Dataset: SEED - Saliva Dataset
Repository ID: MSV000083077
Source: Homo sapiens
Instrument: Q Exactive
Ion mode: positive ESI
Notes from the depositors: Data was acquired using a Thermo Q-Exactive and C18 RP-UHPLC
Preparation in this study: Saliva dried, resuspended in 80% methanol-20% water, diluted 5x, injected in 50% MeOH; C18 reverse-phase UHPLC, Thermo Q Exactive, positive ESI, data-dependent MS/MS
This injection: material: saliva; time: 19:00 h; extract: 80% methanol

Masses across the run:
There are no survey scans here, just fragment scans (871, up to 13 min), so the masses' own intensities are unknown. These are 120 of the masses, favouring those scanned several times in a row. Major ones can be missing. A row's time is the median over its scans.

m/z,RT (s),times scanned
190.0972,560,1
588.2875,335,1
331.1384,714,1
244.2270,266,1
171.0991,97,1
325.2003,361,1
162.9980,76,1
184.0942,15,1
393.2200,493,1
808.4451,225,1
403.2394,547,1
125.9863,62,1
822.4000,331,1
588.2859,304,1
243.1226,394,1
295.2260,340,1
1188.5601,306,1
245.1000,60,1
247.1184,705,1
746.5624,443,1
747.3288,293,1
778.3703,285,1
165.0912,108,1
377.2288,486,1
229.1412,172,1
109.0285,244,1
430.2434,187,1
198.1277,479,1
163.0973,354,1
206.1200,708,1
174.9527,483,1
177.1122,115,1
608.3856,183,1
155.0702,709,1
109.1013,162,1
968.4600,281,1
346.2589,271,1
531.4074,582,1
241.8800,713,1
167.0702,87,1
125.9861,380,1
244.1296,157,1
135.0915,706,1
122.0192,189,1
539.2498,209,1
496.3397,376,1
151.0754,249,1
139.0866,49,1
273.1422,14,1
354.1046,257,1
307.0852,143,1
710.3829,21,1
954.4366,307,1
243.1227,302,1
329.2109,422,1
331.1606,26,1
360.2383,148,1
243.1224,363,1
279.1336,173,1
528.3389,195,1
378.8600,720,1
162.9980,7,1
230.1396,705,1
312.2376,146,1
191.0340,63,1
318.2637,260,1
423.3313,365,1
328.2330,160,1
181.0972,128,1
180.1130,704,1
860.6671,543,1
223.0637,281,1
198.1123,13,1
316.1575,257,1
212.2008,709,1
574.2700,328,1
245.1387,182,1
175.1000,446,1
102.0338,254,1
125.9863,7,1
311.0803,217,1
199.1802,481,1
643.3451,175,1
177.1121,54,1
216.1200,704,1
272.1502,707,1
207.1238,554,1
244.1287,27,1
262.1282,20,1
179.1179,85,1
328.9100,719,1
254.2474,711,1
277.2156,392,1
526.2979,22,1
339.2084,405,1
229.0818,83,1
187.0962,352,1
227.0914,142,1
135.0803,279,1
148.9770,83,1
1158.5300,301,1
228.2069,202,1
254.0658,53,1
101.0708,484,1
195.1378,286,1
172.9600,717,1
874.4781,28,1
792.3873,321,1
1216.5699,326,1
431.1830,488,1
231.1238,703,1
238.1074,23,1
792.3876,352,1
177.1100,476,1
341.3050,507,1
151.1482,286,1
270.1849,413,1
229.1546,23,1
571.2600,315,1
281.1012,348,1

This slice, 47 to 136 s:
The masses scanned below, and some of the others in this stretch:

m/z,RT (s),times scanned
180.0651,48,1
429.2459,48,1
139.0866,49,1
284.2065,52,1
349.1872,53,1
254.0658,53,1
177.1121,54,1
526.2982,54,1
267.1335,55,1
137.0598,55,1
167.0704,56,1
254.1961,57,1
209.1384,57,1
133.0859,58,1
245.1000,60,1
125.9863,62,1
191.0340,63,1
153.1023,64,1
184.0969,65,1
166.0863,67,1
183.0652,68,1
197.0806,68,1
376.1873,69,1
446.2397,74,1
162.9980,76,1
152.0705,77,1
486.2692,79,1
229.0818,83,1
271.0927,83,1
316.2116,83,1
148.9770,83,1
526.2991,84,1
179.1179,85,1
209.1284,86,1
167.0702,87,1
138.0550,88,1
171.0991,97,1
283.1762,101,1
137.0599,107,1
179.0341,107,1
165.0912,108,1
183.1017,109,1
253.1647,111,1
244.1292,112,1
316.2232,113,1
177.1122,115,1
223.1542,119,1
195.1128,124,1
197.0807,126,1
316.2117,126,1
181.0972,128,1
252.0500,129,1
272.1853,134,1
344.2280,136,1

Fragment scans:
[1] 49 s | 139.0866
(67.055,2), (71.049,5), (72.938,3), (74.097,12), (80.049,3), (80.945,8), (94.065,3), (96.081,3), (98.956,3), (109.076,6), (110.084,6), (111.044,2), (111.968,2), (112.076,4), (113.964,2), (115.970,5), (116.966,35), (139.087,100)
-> Tentative composition C7H11N2O+.

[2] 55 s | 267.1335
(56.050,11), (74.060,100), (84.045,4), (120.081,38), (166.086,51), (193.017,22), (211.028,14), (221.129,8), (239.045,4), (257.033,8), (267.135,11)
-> H-Thr-Phe-OH, C13H18N2O4, [M+H]+, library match (level 2). SMILES CC(O)C(N)C(=O)NC(Cc1ccccc1)C(=O)O Isomers are not excluded. Class: Carboxylic acids and derivatives.
Assigned peaks:
- 267.135: C13H19N2O4+ (precursor)
- 221.129: C12H17N2O2+ (CH2O2 lost)
- 166.086: C9H12NO2+ (*NC(Cc1ccccc1)C(=O)O)
- 120.081: C8H10N+ phenylalanine immonium
- 84.045: C4H6NO+ (C9H13NO3 lost)
- 74.060: C3H8NO+ (C10H11NO3 lost)
- 56.050: C3H6N+

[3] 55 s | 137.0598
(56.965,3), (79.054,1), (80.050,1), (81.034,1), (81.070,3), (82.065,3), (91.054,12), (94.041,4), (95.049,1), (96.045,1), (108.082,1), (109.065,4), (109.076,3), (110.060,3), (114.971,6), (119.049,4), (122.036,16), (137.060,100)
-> Ion formula C8H9O2+; adduct and structure open.
Assigned peaks:
- 137.060: C8H9O2+ (precursor)
- 122.036: C7H6O2+•
- 119.049: C8H7O+ (H2O lost)
- 109.065: C7H9O+ (CO lost)
- 95.049: C6H7O+ (C2H2O lost)
- 94.041: C6H6O+•
- 91.054: C7H7+ (CH2O2 lost)
- 81.070: C6H9+ (C2O2 lost)
- 81.034: C5H5O+ (C3H4O lost)
- 79.054: C6H7+ (C2H2O2 lost)

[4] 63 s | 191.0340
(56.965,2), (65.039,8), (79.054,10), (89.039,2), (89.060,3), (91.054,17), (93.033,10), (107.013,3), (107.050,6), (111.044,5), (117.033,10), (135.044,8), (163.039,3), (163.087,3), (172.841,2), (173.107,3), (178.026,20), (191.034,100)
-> Ion C10H7O4+, likely [M+H]+ of C10H6O4; structure open.
Assigned peaks:
- 191.034: C10H7O4+ (precursor)
- 178.026: C9H6O4+•
- 163.039: C9H7O3+ (CO lost)
- 135.044: C8H7O2+ (C2O2 lost)
- 117.033: C8H5O+ (C2H2O3 lost)
- 107.050: C7H7O+ (C3O3 lost)
- 93.033: C6H5O+ (C4H2O3 lost)
- 91.054: C7H7+ (C3O4 lost)
- 89.039: C7H5+ (C3H2O4 lost)

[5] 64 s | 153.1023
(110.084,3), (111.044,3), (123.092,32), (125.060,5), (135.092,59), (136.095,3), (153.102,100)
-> Ion formula C8H13N2O+; adduct and structure open.
Assigned peaks:
- 153.102: C8H13N2O+ (precursor)
- 135.092: C8H11N2+ (H2O lost)
- 123.092: C7H11N2+ (CH2O lost)
Chance of each structure for C8H12N2O [M+H]+:
- 2-(3,6-dimethylpyrazin-2-yl)ethanol, Cc1cnc(C)c(CCO)n1, p=0.12
- Cc1cnc(CCO)c(C)n1 (in silico), p=0.04
- something else, p=0.84

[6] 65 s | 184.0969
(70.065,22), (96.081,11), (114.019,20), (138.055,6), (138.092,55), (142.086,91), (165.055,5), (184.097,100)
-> Ion C9H14NO3+, likely [M+H]+ of C9H13NO3; structure open.
Assigned peaks:
- 184.097: C9H14NO3+ (precursor)
- 142.086: C7H12NO2+ (C2H2O lost)
- 138.092: C8H12NO+ (CH2O2 lost)
- 138.055: C7H8NO2+ (C2H6O lost)
- 114.019: C4H4NO3+ (C5H10 lost)
- 96.081: C6H10N+ (C3H4O3 lost)
- 70.065: C4H8N+ (C5H6O3 lost)

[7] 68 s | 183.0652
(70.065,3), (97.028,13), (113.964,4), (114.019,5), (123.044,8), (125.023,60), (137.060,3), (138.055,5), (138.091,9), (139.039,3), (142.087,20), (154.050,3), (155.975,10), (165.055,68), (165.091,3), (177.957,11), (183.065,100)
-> Ion C9H11O4+, likely [M+H]+ of C9H10O4; structure open.
Assigned peaks:
- 183.065: C9H11O4+ (precursor)
- 165.055: C9H9O3+ (H2O lost)
- 139.039: C7H7O3+ (C2H4O lost)
- 137.060: C8H9O2+ (CH2O2 lost)
- 125.023: C6H5O3+ (C3H6O lost)
- 123.044: C7H7O2+ (C2H4O2 lost)
- 97.028: C5H5O2+ (C4H6O2 lost)

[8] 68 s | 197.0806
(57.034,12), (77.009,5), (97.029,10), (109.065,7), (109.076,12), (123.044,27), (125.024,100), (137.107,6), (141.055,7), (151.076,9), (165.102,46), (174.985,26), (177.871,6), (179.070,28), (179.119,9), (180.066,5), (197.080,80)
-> Ion formula C10H13O4+; adduct and structure open.
Assigned peaks:
- 197.080: C10H13O4+ (precursor)
- 179.070: C10H11O3+ (H2O lost)
- 151.076: C9H11O2+ (CH2O2 lost)
- 141.055: C7H9O3+ (C3H4O lost)
- 125.024: C6H5O3+ (C4H8O lost)
- 123.044: C7H7O2+ (C3H6O2 lost)
- 109.065: C7H9O+ (C3H4O3 lost)
- 97.029: C5H5O2+ (C5H8O2 lost)
- 57.034: C3H5O+ (C7H8O3 lost)

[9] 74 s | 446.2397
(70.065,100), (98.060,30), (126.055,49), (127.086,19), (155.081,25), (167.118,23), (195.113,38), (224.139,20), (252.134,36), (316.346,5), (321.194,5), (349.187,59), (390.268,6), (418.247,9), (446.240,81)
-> Ion C22H32N5O5+, likely [M+H]+ of C22H31N5O5; structure open. Likely class: Carboxylic acids and derivatives.
Assigned peaks:
- 446.240: C22H32N5O5+ (precursor)
- 349.187: C17H25N4O4+ (C5H7NO lost)
- 252.134: C12H18N3O3+ (C10H14N2O2 lost)
- 224.139: C11H18N3O2+
- 195.113: C10H15N2O2+
- 167.118: C9H15N2O+
- 155.081: C7H11N2O2+
- 127.086: C6H11N2O+
- 126.055: C6H8NO2+
- 98.060: C5H8NO+
- 70.065: C4H8N+
Chance of each structure for C22H31N5O5 [M+H]+:
- O=C1NCC(=O)N2CCCC2C(=O)N2CCCC2C(=O)N2CCCC2C(=O)N2CCCC12 (in silico), p=0.20
- something else, p=0.80

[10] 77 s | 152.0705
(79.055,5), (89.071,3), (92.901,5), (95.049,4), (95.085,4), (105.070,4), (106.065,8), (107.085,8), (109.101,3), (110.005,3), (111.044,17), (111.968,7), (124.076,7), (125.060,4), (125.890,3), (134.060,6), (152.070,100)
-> Ion formula C8H10NO2+; adduct and structure open.
Assigned peaks:
- 152.070: C8H10NO2+ (precursor)
- 134.060: C8H8NO+ (H2O lost)
- 125.060: C7H9O2+ (HCN lost)
- 124.076: C7H10NO+ (CO lost)
- 111.044: C6H7O2+ (C2H3N lost)
- 106.065: C7H8N+ (CH2O2 lost)
- 95.049: C6H7O+ (C2H3NO lost)
- 79.055: C6H7+ (C2H3NO2 lost)

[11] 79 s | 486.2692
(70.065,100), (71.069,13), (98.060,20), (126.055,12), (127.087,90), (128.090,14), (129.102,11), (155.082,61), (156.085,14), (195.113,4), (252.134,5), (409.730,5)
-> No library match. Formula: undetermined. By mass alone: 155.082 C7H11N2O2+, 129.102 C6H13N2O+, 127.087 C6H11N2O+, 126.055 C6H8NO2+, 98.060 C5H8NO+, 70.065 C4H8N+.

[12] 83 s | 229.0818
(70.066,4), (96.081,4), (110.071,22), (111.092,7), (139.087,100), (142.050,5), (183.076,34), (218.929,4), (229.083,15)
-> Ion formula C9H13N2O5+; adduct and structure open. Likely class: Carboxylic acids and derivatives.
Assigned peaks:
- 229.083: C9H13N2O5+ (precursor)
- 183.076: C8H11N2O3+ (CH2O2 lost)
- 142.050: C6H8NO3+ (C3H5NO2 lost)
- 139.087: C7H11N2O+ (C2H2O4 lost)
- 111.092: C6H11N2+ (C3H2O5 lost)
- 96.081: C6H10N+ (C3H3NO5 lost)
- 70.066: C4H8N+ (C5H5NO5 lost)

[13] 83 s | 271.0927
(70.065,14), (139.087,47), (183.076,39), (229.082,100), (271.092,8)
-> Ion C11H15N2O6+, likely [M+H]+ of C11H14N2O6; structure open. Likely class: Carboxylic acids and derivatives.
Assigned peaks:
- 271.092: C11H15N2O6+ (precursor)
- 229.082: C9H13N2O5+ (C2H2O lost)
- 183.076: C8H11N2O3+ (C3H4O3 lost)
- 139.087: C7H11N2O+ (C4H4O5 lost)
- 70.065: C4H8N+

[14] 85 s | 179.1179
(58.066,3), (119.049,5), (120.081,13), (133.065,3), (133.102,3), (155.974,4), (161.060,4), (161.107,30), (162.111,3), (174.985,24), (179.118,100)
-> Ion formula C10H15N2O+; adduct and structure open.
Assigned peaks:
- 179.118: C10H15N2O+ (precursor)
- 161.107: C10H13N2+ (H2O lost)
- 133.065: C9H9O+ (CH6N2 lost)
- 120.081: C8H10N+ (C2H5NO lost)
- 119.049: C8H7O+ (C2H8N2 lost)
- 58.066: C3H8N+ (C7H7NO lost)

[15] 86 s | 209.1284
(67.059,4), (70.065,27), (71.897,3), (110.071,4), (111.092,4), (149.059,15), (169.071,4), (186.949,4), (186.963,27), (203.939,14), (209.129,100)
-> Tentative composition C11H17N2O2+.

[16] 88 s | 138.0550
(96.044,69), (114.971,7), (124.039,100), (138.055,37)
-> Ion formula C7H8NO2+; adduct and structure open. Likely class: Pyridines and derivatives.
Assigned peaks:
- 138.055: C7H8NO2+ (precursor)
- 124.039: C6H6NO2+ (CH2 lost)
- 96.044: C5H6NO+ (C2H2O lost)

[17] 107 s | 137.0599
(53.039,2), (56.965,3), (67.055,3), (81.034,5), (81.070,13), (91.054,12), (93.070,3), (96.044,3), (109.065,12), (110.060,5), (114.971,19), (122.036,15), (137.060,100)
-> Ion formula C8H9O2+; adduct and structure open. Possibly formed in the source.
Assigned peaks:
- 137.060: C8H9O2+ (precursor)
- 122.036: C7H6O2+•
- 109.065: C7H9O+ (CO lost)
- 93.070: C7H9+ (CO2 lost)
- 91.054: C7H7+ (CH2O2 lost)
- 81.070: C6H9+ (C2O2 lost)
- 81.034: C5H5O+ (C3H4O lost)
- 67.055: C5H7+ (C3H2O2 lost)
- 53.039: C4H5+ (C4H4O2 lost)

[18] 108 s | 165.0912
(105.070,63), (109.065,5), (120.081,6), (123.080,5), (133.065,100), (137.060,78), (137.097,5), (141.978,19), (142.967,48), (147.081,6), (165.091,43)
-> [M+H]+ of C10H12O2; probably Isoeugenol, CC=Cc1ccc(O)c(OC)c1 or a near isomer. Likely class: Phenols.
Assigned peaks:
- 165.091: C10H13O2+ (precursor)
- 147.081: C10H11O+ (H2O lost)
- 137.097: C9H13O+ (CO lost)
- 137.060: C8H9O2+ (C2H4 lost)
- 133.065: C9H9O+ (CH4O lost)
- 123.080: C8H11O+ (C2H2O lost)
- 109.065: C7H9O+ (C3H4O lost)
- 105.070: C8H9+ (C2H4O2 lost)
Chance of each structure:
- Isoeugenol, CC=Cc1ccc(O)c(OC)c1 as [M+H]+, p=0.34
- 4-(1-hydroxypropyl)-2-methoxyphenol, CCC(O)c1ccc(O)c(OC)c1 as [M+H-H2O]+, p=0.09
- 4-[(2S)-2-hydroxypropyl]-2-methoxyphenol, COc1cc(CC(C)O)ccc1O as [M+H-H2O]+, p=0.05
- 2-methoxy-5-[(E)-prop-1-enyl]phenol, CC=Cc1ccc(OC)c(O)c1 as [M+H]+, p=0.03
- something else, p=0.49

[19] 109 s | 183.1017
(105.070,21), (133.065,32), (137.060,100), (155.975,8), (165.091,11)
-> [M+H]+ of C10H14O3; best candidate, uncertain: Dihydroconiferyl alcohol, COc1cc(CCCO)ccc1O. Likely class: Phenols.
Assigned peaks:
- 165.091: C10H13O2+ (H2O lost)
- 137.060: C8H9O2+ (C2H6O lost)
- 133.065: C9H9O+
- 105.070: C8H9+ (C2H6O3 lost)
Chance of each structure for C10H14O3 [M+H]+:
- Dihydroconiferyl alcohol, COc1cc(CCCO)ccc1O, p=0.68
- 5-(3-Hydroxypropyl)-2-methoxyphenol, COc1ccc(CCCO)cc1O, p=0.06
- something else, p=0.26

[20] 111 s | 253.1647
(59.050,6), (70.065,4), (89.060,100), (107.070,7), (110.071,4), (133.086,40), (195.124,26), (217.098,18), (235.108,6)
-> Ion C11H25O6+, likely [M+H]+ of C11H24O6; structure open. Likely class: Organooxygen compounds.
Assigned peaks:
- 133.086: C6H13O3+ (C5H12O3 lost)
- 107.070: C4H11O3+ (C7H14O3 lost)
- 89.060: C4H9O2+ (C7H16O4 lost)
- 59.050: C3H7O+ (C8H18O5 lost)
Chance of each structure for C11H24O6 [M+H]+:
- CC(CO)OCCOCCOCCOCCO (in silico), p=0.11
- something else, p=0.89

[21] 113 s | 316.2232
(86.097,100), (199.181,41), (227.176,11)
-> Ion C15H30N3O4+, likely [M+H]+ of C15H29N3O4; structure open. Likely class: Polypeptides.
Assigned peaks:
- 227.176: C12H23N2O2+ (C3H7NO2 lost)
- 199.181: C11H23N2O+ (C4H7NO3 lost)
- 86.097: C5H12N+
Chance of each structure for C15H29N3O4 [M+H]+:
- Ile-Ile-Ala, CCC(C)C(N)C(=O)NC(C(=O)NC(C)C(=O)O)C(C)CC, p=0.09
- Leu-Leu-Ala, CC(C)CC(N)C(=O)NC(CC(C)C)C(=O)NC(C)C(=O)O, p=0.06
- Ile-Leu-Ala, CCC(C)C(N)C(=O)NC(CC(C)C)C(=O)NC(C)C(=O)O, p=0.06
- Leu-Ile-Ala, CCC(C)C(NC(=O)C(N)CC(C)C)C(=O)NC(C)C(=O)O, p=0.05
- something else, p=0.74

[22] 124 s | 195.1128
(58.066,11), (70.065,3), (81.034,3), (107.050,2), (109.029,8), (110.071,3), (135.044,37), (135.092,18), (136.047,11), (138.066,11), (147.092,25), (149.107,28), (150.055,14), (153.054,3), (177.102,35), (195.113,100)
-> Ion C10H15N2O2+, likely [M+H]+ of C10H14N2O2; structure open.
Assigned peaks:
- 195.113: C10H15N2O2+ (precursor)
- 177.102: C10H13N2O+ (H2O lost)
- 150.055: C8H8NO2+ (C2H7N lost)
- 149.107: C9H13N2+ (CH2O2 lost)
- 147.092: C9H11N2+ (CH4O2 lost)
- 135.092: C8H11N2+ (C2H4O2 lost)
- 135.044: C8H7O2+ (C2H8N2 lost)
- 109.029: C6H5O2+ (C4H10N2 lost)
- 107.050: C7H7O+ (C3H8N2O lost)
- 81.034: C5H5O+ (C5H10N2O lost)
- 70.065: C4H8N+ (C6H7NO2 lost)
- 58.066: C3H8N+ (C7H7NO2 lost)

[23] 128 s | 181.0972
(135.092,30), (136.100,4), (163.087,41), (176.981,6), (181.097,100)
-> Ion formula C9H13N2O2+; adduct and structure open.
Assigned peaks:
- 181.097: C9H13N2O2+ (precursor)
- 163.087: C9H11N2O+ (H2O lost)
- 136.100: C8H12N2+•
- 135.092: C8H11N2+ (CH2O2 lost)

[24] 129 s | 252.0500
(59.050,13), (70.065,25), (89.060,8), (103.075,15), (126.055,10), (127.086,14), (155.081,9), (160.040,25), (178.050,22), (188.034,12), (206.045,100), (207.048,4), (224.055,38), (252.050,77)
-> Ion C11H10NO6+, likely [M+H]+ of C11H9NO6; structure open.
Assigned peaks:
- 252.050: C11H10NO6+ (precursor)
- 224.055: C10H10NO5+ (CO lost)
- 206.045: C10H8NO4+ (CH2O2 lost)
- 188.034: C10H6NO3+ (CH2O2 + H2O lost)
- 178.050: C9H8NO3+ (C2H2O3 lost)
- 160.040: C9H6NO2+ (C2H4O4 lost)
Chance of each structure for C11H9NO6 [M+H]+:
- O=C(O)c1cc(C(=O)O)c2c(n1)C(O)C(O)C=C2 (in silico), p=0.13
- something else, p=0.87

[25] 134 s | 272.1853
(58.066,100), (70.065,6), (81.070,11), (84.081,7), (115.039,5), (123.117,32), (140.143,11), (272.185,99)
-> Ion formula C14H26NO4+; adduct and structure open. Likely class: Fatty Acyls.
Assigned peaks:
- 272.185: C14H26NO4+ (precursor)
- 140.143: C9H18N+ (C5H8O4 lost)
- 123.117: C9H15+ (C5H11NO4 lost)
- 115.039: C5H7O3+ (C9H19NO lost)
- 84.081: C5H10N+ (C9H16O4 lost)
- 81.070: C6H9+ (C8H17NO4 lost)
- 70.065: C4H8N+
- 58.066: C3H8N+

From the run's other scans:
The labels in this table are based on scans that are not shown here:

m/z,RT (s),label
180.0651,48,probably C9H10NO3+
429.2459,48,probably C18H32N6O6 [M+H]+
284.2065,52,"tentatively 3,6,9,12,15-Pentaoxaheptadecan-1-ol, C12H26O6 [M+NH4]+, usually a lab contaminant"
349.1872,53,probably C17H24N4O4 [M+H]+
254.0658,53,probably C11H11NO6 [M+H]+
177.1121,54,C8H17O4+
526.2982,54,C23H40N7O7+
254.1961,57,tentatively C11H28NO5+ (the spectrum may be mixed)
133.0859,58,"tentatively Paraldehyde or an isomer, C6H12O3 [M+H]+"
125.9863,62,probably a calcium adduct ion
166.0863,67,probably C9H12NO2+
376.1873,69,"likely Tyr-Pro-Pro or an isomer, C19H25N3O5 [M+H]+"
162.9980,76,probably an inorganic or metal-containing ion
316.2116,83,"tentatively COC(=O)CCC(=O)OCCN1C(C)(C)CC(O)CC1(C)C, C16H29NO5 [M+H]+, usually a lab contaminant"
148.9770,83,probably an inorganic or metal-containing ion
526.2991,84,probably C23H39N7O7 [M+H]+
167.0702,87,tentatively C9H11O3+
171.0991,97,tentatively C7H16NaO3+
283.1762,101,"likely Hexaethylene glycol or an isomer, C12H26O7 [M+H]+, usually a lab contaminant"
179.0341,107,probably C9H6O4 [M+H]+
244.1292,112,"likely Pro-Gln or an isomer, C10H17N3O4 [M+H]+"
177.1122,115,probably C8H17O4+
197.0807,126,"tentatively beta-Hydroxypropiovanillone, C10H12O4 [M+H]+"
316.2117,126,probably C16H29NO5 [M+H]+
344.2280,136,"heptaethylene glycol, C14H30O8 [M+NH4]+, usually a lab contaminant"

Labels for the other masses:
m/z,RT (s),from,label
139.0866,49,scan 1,tentatively C7H11N2O+
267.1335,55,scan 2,"putatively H-Thr-Phe-OH, C13H18N2O4 [M+H]+"
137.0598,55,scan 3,C8H9O2+
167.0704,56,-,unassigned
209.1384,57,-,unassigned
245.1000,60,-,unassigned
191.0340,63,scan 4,probably C10H6O4 [M+H]+
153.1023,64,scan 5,C8H13N2O+
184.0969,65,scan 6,probably C9H13NO3 [M+H]+
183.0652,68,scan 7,probably C9H10O4 [M+H]+
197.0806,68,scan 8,C10H13O4+
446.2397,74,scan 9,probably C22H31N5O5 [M+H]+
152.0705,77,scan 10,C8H10NO2+
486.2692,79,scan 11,unassigned
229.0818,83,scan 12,C9H13N2O5+
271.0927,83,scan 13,probably C11H14N2O6 [M+H]+
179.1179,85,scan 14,C10H15N2O+
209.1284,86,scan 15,tentatively C11H17N2O2+
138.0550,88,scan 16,C7H8NO2+
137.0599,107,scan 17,C8H9O2+
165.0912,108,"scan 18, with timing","likely Isoeugenol or an isomer, C10H12O2 [M+H]+, though it may just be [M+H-H2O]+ of the molecule that gives 183.1017 (tentatively Dihydroconiferyl alcohol)"
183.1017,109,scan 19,"tentatively Dihydroconiferyl alcohol, C10H14O3 [M+H]+"
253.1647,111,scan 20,probably C11H24O6 [M+H]+
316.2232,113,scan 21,probably C15H29N3O4 [M+H]+
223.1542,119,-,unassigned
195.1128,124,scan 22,probably C10H14N2O2 [M+H]+
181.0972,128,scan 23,C9H13N2O2+
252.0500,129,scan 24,probably C11H9NO6 [M+H]+
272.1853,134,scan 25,C14H26NO4+